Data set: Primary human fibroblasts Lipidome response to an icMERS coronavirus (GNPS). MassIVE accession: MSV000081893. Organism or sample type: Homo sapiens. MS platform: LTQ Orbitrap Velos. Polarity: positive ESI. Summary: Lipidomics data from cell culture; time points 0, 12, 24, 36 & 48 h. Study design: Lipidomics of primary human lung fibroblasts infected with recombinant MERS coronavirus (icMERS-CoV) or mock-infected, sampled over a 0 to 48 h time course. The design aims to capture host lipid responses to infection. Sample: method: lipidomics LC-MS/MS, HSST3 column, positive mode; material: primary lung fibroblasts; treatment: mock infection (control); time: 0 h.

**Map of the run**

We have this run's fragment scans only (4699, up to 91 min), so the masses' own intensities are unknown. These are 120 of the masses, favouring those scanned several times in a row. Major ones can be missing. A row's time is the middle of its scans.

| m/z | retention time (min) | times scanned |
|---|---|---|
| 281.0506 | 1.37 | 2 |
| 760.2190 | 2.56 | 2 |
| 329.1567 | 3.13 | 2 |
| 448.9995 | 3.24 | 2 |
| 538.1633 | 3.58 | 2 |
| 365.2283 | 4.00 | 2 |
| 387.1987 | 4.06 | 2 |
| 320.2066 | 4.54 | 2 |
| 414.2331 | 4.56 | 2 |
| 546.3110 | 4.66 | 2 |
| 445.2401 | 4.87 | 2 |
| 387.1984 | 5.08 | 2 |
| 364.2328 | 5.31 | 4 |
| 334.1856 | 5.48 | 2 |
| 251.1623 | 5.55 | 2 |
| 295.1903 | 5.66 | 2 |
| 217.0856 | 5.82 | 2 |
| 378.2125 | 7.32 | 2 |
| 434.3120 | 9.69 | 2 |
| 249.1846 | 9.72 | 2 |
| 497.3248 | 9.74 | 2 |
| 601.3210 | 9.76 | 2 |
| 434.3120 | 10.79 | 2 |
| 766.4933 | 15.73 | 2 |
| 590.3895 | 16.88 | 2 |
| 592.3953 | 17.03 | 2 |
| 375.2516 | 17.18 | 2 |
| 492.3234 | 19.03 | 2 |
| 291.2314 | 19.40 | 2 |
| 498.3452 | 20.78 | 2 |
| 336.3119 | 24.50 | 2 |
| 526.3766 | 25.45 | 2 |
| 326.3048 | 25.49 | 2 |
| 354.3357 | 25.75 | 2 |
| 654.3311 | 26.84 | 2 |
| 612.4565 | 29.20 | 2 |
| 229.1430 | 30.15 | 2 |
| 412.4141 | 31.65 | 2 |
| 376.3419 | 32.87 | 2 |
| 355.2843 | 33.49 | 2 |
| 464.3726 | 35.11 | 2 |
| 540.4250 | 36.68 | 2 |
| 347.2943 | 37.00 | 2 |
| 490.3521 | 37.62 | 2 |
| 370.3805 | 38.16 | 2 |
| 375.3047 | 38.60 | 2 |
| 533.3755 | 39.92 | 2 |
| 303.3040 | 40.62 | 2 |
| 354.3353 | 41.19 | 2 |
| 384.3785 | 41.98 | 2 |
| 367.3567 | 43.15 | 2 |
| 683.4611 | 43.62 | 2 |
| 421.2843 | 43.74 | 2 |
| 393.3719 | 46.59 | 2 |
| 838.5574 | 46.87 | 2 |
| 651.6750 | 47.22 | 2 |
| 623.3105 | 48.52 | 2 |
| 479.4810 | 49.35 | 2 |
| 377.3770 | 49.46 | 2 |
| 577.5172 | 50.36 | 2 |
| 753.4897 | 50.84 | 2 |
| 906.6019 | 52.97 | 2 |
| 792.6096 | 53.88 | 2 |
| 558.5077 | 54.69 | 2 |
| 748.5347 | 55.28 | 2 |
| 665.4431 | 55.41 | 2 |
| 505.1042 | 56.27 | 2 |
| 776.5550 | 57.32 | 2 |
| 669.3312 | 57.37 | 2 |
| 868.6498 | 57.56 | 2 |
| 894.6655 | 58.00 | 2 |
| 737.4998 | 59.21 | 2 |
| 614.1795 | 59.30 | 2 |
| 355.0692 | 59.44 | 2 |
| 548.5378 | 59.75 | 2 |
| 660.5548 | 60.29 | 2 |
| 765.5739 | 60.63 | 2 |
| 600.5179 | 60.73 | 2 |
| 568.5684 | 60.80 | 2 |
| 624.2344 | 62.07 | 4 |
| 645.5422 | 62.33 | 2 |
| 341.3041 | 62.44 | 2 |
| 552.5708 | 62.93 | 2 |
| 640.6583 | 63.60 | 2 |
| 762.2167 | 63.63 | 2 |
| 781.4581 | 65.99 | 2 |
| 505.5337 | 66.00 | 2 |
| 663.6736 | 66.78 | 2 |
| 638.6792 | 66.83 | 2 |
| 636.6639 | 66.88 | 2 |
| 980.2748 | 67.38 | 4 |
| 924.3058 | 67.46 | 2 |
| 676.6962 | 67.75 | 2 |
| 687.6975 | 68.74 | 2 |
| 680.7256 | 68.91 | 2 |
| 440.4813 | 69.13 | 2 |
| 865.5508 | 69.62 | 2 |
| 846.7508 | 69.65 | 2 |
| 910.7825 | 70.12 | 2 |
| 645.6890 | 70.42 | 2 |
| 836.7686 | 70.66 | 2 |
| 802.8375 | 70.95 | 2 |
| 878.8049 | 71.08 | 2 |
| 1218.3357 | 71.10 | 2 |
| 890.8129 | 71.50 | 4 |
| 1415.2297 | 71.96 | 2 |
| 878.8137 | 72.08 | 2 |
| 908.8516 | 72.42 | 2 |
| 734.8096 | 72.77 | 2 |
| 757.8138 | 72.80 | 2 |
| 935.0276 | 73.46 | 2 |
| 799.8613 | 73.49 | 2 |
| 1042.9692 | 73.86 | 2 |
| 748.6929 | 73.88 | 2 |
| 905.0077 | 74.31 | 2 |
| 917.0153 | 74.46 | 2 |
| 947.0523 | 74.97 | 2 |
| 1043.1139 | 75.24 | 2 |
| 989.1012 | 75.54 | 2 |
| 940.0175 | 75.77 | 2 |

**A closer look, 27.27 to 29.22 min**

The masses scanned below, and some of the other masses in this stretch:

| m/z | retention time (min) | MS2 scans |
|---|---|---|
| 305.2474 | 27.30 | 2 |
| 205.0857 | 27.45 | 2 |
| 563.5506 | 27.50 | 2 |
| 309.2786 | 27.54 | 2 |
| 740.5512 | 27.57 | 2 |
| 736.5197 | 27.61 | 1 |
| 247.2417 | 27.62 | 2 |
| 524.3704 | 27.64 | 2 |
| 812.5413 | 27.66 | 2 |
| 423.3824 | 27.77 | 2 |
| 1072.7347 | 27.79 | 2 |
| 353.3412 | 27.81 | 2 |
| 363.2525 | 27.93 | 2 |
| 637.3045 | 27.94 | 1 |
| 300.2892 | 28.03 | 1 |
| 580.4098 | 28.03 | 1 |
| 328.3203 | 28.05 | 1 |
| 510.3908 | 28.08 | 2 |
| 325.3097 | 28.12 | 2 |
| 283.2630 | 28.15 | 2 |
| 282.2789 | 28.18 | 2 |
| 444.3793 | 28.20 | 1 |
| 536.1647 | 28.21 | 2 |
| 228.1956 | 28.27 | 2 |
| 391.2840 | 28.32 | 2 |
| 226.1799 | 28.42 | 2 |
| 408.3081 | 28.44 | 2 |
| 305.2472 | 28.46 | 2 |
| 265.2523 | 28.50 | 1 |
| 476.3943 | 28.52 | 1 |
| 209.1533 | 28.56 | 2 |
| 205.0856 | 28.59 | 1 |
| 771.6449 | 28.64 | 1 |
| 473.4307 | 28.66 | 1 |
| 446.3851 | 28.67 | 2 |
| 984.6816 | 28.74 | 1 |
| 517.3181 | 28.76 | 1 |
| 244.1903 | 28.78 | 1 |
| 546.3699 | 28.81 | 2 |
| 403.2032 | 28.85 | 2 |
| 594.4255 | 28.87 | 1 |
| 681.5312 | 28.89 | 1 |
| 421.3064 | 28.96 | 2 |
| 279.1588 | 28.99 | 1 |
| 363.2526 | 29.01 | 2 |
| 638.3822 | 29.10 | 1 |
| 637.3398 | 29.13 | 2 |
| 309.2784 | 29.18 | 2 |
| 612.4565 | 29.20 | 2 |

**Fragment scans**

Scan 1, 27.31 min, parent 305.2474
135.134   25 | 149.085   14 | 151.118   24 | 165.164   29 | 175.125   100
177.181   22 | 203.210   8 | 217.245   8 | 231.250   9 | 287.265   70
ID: Best ion formula, uncertain: C20H33O2+. A better scan would help confirm this. Much of the strong signal is not assigned to this ion.

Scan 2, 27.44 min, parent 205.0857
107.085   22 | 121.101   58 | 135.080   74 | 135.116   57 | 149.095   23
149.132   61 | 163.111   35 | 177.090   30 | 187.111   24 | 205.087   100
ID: Composition C12H13O3+; not identified further.

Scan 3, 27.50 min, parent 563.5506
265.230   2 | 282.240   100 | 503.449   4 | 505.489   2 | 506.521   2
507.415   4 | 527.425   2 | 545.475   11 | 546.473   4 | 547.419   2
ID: Best ion formula, uncertain: C36H71N2O2+. A better scan would help confirm this.
Fragment ions: 282.240 C17H32NO2+

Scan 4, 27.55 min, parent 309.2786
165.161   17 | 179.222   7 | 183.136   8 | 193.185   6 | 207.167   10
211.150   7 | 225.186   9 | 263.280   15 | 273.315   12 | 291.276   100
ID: Best ion formula, uncertain: C20H37O2+. Much of the strong signal is not assigned to this ion.

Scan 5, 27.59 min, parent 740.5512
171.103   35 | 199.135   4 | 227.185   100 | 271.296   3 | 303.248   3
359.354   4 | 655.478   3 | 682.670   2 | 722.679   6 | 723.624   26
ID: Composition C38H78NO12+; not identified further. A better scan would help confirm this. Much of the strong signal is not assigned to this ion.

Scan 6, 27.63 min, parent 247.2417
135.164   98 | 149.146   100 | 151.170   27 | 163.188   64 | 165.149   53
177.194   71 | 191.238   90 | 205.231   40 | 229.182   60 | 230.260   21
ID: Composition C18H31+; not identified further. A better scan would help confirm this. Much of the strong signal is not assigned to this ion.

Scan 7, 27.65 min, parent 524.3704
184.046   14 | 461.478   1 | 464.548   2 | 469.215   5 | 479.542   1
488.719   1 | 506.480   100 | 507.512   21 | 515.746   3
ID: Best ion formula, uncertain: C26H55NO7P+. Much of the strong signal is not assigned to this ion.

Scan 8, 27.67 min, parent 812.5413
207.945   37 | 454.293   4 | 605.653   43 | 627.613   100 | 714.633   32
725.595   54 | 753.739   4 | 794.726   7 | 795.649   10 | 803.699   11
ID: Best ion formula, uncertain: C44H79NO10P+. Much of the strong signal is not assigned to this ion.

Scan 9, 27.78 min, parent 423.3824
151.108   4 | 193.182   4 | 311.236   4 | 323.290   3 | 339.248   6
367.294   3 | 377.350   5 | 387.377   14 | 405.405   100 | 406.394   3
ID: Composition C27H51O3+; not identified further. A better scan would help confirm this. Much of the strong signal is not assigned to this ion.

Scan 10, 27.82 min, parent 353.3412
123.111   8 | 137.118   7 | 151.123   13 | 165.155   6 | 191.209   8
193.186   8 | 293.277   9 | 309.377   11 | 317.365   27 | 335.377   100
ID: Composition C23H45O2+; not identified further. A better scan would help confirm this. Much of the strong signal is not assigned to this ion.

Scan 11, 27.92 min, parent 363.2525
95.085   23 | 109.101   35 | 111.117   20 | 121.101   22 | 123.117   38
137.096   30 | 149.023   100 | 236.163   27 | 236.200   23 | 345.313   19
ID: Likely formula C22H34O4 ([M+H]+, ion C22H35O4+).
Fragment ions: 95.085 C7H11+; 109.101 C8H13+; 111.117 C8H15+; 121.101 C9H13+; 123.117 C9H15+; 137.096 C9H13O+; 149.023 C8H5O3+

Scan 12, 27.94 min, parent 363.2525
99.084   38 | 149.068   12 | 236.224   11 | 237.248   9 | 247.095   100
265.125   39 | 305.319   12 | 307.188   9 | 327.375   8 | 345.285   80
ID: Best ion formula, uncertain: C22H35O4+. Much of the strong signal is not assigned to this ion.

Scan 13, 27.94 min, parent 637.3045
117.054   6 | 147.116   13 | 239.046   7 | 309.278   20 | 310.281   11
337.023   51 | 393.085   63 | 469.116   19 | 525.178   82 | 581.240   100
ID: Best ion formula, uncertain: C33H51O8P2+.
Candidates for C33H50O8P2 [M+H]+, with the chance of each: CC(C)(C)c1ccc(OP2(=O)OCC3(CO2)COP(=O)(Oc2ccc(C(C)(C)C)cc2C(C)(C)C)OC3)c(C(C)(C)C)c1: 0.28; none of these: 0.72
Fragment ions: 117.054 C5H9O3+; 147.116 C11H15+; 239.046 C11H12O4P+; 309.278 C20H37O2+; 393.085 C15H23O8P2+; 469.116 C21H27O8P2+; 525.178 C25H35O8P2+; 581.240 C29H43O8P2+

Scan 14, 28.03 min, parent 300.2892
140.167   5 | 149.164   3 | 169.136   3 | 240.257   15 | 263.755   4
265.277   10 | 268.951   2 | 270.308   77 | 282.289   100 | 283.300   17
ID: Composition C18H38NO2+; not identified further.

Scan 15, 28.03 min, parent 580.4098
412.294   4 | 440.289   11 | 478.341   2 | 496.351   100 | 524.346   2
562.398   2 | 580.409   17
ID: Best ion formula, uncertain: C35H54N3O4+.
Fragment ions: 440.289 C26H38N3O3+; 496.351 C30H46N3O3+; 580.409 C35H54N3O4+ precursor

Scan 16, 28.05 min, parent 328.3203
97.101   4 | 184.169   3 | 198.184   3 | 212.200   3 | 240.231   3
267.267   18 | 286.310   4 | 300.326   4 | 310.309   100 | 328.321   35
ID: Tentatively NAE 18:0, CCCCCCCCCCCCCCCCCC(=O)NCCO or a related isomer (C20H41NO2, [M+H]+).
Candidates for C20H41NO2 [M+H]+, with the chance of each: NAE 18:0, CCCCCCCCCCCCCCCCCC(=O)NCCO: 0.18; N-(hydroxymethyl)-N-methyloctadecanamide, CCCCCCCCCCCCCCCCCC(=O)N(C)CO: 0.07; none of these: 0.75
Fragment ions: 267.267 C18H35O+; 300.326 C19H42NO+; 310.309 C20H40NO+; 328.321 C20H42NO2+ precursor

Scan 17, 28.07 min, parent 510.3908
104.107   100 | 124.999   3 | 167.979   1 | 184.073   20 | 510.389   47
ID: Probably LPC O-18:0, C26H56NO6P, as [M+H]+.
Fragment ions: 104.107 C5H14NO+; 184.073 C5H15NO4P+; 510.389 C26H57NO6P+ precursor

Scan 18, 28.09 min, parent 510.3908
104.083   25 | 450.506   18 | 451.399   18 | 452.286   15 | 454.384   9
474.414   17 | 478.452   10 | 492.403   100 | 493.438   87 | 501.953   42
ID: Composition C26H57NO6P+; not identified further. A better scan would help confirm this.

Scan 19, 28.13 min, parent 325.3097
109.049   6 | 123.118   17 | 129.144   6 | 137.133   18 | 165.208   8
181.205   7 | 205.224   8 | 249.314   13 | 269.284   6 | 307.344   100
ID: Best ion formula, uncertain: C21H41O2+.

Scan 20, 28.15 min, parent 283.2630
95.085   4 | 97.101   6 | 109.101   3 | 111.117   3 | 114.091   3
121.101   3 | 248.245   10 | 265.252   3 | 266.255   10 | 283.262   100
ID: Likely formula C18H34O2 ([M+H]+, ion C18H35O2+).

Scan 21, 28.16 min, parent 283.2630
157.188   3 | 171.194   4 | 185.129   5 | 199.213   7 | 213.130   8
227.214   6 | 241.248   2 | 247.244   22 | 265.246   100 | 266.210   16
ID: Best ion formula, uncertain: C18H35O2+. Much of the strong signal is not assigned to this ion.

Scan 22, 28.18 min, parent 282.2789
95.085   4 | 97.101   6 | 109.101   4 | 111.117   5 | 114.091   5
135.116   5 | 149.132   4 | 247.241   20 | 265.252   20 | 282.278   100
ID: Tentatively the lipid FA 18:1 amide (C18H35NO, [M+H]+).
Fragment ions: 95.085 C7H11+; 97.101 C7H13+; 109.101 C8H13+; 111.117 C8H15+; 114.091 C6H12NO+; 135.116 C10H15+; 149.132 C11H17+; 247.241 C18H31+; 265.252 C18H33O+; 282.278 C18H36NO+ precursor

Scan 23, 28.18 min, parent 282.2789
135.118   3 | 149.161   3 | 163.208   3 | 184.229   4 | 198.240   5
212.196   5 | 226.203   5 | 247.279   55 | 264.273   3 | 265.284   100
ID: Composition C18H36NO+; not identified further. A better scan would help confirm this. Much of the strong signal is not assigned to this ion.

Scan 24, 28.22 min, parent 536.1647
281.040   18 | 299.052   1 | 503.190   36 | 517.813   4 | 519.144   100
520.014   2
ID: Likely siloxane background ion. A better scan would help confirm this.

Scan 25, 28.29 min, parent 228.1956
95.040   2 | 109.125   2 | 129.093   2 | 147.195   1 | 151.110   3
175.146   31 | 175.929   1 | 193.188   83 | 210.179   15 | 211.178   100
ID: Composition C13H26NO2+; not identified further. A better scan would help confirm this. Much of the strong signal is not assigned to this ion.

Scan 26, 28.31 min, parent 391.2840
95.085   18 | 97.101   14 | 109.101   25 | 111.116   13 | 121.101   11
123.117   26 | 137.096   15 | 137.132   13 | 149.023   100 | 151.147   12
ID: Best ion formula, uncertain: C24H39O4+.
Fragment ions: 95.085 C7H11+; 97.101 C7H13+; 109.101 C8H13+; 111.116 C8H15+; 121.101 C9H13+; 123.117 C9H15+; 137.096 C9H13O+; 137.132 C10H17+; 149.023 C8H5O3+; 151.147 C11H19+

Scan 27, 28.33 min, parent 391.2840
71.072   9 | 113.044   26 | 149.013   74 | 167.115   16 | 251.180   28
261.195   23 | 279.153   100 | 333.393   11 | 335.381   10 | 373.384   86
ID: Best ion formula, uncertain: C24H39O4+. Much of the strong signal is not assigned to this ion.

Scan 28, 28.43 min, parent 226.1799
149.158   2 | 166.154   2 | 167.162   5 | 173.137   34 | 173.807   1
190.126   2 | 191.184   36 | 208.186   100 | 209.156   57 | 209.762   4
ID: Best ion formula, uncertain: C13H24NO2+. Much of the strong signal is not assigned to this ion.

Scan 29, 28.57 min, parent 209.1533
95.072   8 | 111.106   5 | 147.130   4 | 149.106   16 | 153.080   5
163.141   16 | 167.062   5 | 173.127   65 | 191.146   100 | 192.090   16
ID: Best ion formula, uncertain: C13H21O2+. Much of the strong signal is not assigned to this ion.

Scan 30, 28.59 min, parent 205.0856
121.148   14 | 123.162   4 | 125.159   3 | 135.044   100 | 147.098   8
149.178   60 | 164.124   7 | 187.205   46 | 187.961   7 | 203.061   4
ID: Likely formula C12H12O3 ([M+H]+, ion C12H13O3+). Much of the strong signal is not assigned to this ion.

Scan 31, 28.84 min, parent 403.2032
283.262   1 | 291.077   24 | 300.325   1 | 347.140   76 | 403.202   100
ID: Best ion formula, uncertain: C23H32O4P+.
Candidates for C23H31O4P [M+H]+, with the chance of each: Cc1cc2c(c(C(C)(C)C)c1)OP(=O)(O)Oc1c(cc(C)cc1C(C)(C)C)C2: 0.16; none of these: 0.84
Fragment ions: 291.077 C15H16O4P+; 347.140 C19H24O4P+; 403.202 C23H32O4P+ precursor

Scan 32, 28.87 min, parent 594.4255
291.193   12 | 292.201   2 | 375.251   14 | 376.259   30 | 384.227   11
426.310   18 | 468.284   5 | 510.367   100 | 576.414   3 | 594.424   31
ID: Ranked ion formulas (unconfirmed): C34H61NO5P+ 0.35; C36H56N3O4+ 0.09.

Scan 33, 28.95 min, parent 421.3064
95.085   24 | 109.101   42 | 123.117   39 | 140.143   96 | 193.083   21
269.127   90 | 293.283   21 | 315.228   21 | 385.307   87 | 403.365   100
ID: By mass alone: 140.143 C9H18N+, 123.117 C9H15+, 109.101 C8H13+, 95.085 C7H11+.

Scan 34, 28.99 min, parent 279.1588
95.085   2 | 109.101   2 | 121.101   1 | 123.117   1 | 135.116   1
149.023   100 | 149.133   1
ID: Tentatively Dibutyl phthalate, CCCCOC(=O)c1ccccc1C(=O)OCCCC or a related isomer (C16H22O4, [M+H]+). Likely class: Benzene and substituted derivatives.
Fragment ions: 149.023 C8H5O3+

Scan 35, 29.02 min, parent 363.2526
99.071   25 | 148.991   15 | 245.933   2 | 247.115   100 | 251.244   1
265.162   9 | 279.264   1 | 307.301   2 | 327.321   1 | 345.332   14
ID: Composition C22H35O4+; not identified further. A better scan would help confirm this. Much of the strong signal is not assigned to this ion.

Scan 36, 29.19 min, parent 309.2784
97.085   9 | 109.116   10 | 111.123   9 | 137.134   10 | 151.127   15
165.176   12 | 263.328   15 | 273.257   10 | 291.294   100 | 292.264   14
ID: Best ion formula, uncertain: C20H37O2+.

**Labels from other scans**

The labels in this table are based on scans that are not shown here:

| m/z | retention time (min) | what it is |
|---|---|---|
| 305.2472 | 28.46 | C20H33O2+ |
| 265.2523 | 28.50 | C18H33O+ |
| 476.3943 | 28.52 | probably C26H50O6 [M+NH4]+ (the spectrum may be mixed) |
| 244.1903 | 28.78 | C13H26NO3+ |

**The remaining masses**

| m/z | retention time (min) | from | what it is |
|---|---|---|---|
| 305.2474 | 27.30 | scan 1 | tentatively C20H33O2+ (the spectrum may be mixed) |
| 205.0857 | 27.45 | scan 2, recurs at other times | probably C12H13O3+ (perhaps background, or a peak's tail) |
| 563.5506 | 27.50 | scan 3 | tentatively C36H71N2O2+ |
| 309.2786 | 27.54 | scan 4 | tentatively C20H37O2+ (the spectrum may be mixed) |
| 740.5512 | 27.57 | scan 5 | probably C38H78NO12+ (the spectrum may be mixed) |
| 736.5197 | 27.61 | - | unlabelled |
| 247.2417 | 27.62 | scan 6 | probably C18H31+ (the spectrum may be mixed) |
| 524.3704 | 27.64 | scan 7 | tentatively C26H55NO7P+ (the spectrum may be mixed) |
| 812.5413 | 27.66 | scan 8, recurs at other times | tentatively C44H79NO10P+ (the spectrum may be mixed) (perhaps background, or a peak's tail) |
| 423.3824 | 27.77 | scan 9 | probably C27H51O3+ (the spectrum may be mixed) |
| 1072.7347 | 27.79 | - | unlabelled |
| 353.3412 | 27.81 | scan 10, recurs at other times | probably C23H45O2+ (the spectrum may be mixed) (perhaps background, or a peak's tail) |
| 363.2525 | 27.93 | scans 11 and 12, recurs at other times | probably C22H34O4 [M+H]+ (perhaps background, or a peak's tail) |
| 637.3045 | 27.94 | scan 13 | tentatively C33H51O8P2+ |
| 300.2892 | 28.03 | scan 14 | probably C18H38NO2+ |
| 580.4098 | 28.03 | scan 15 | tentatively C35H54N3O4+ |
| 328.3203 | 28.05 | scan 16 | tentatively NAE 18:0 or an isomer, C20H41NO2 [M+H]+ |
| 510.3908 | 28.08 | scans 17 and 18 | likely LPC O-18:0, C26H56NO6P [M+H]+ |
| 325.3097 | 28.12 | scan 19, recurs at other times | tentatively C21H41O2+ (perhaps background, or a peak's tail) |
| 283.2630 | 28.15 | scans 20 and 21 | probably C18H34O2 [M+H]+ |
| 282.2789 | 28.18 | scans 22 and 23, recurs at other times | tentatively FA 18:1 amide, C18H35NO [M+H]+, usually a lab contaminant (perhaps background, or a peak's tail) |
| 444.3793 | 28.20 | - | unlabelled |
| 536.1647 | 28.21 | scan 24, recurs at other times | probably a siloxane background ion (perhaps background, or a peak's tail) |
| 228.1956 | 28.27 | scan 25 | probably C13H26NO2+ (the spectrum may be mixed) |
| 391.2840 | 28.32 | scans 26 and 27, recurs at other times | tentatively C24H39O4+ (perhaps background, or a peak's tail) |
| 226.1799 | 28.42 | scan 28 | tentatively C13H24NO2+ (the spectrum may be mixed) |
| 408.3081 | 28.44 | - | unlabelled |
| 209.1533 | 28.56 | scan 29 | tentatively C13H21O2+ (the spectrum may be mixed) |
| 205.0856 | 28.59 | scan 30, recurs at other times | probably C12H12O3 [M+H]+ (the spectrum may be mixed) (perhaps background, or a peak's tail) |
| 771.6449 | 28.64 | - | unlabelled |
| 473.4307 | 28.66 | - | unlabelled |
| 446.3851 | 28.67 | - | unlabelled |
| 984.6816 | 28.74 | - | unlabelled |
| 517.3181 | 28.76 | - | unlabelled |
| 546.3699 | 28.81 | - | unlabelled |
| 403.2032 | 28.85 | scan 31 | tentatively C23H32O4P+ |
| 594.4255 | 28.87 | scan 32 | unlabelled |
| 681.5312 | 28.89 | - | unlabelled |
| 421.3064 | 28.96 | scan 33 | unlabelled |
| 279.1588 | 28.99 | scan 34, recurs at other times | tentatively Dibutyl phthalate or an isomer, C16H22O4 [M+H]+, usually a lab contaminant (perhaps background, or a peak's tail) |
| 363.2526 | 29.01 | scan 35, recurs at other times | probably C22H35O4+ (the spectrum may be mixed) (perhaps background, or a peak's tail) |
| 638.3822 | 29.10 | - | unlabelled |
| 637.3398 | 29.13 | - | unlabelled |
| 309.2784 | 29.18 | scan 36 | tentatively C20H37O2+ |
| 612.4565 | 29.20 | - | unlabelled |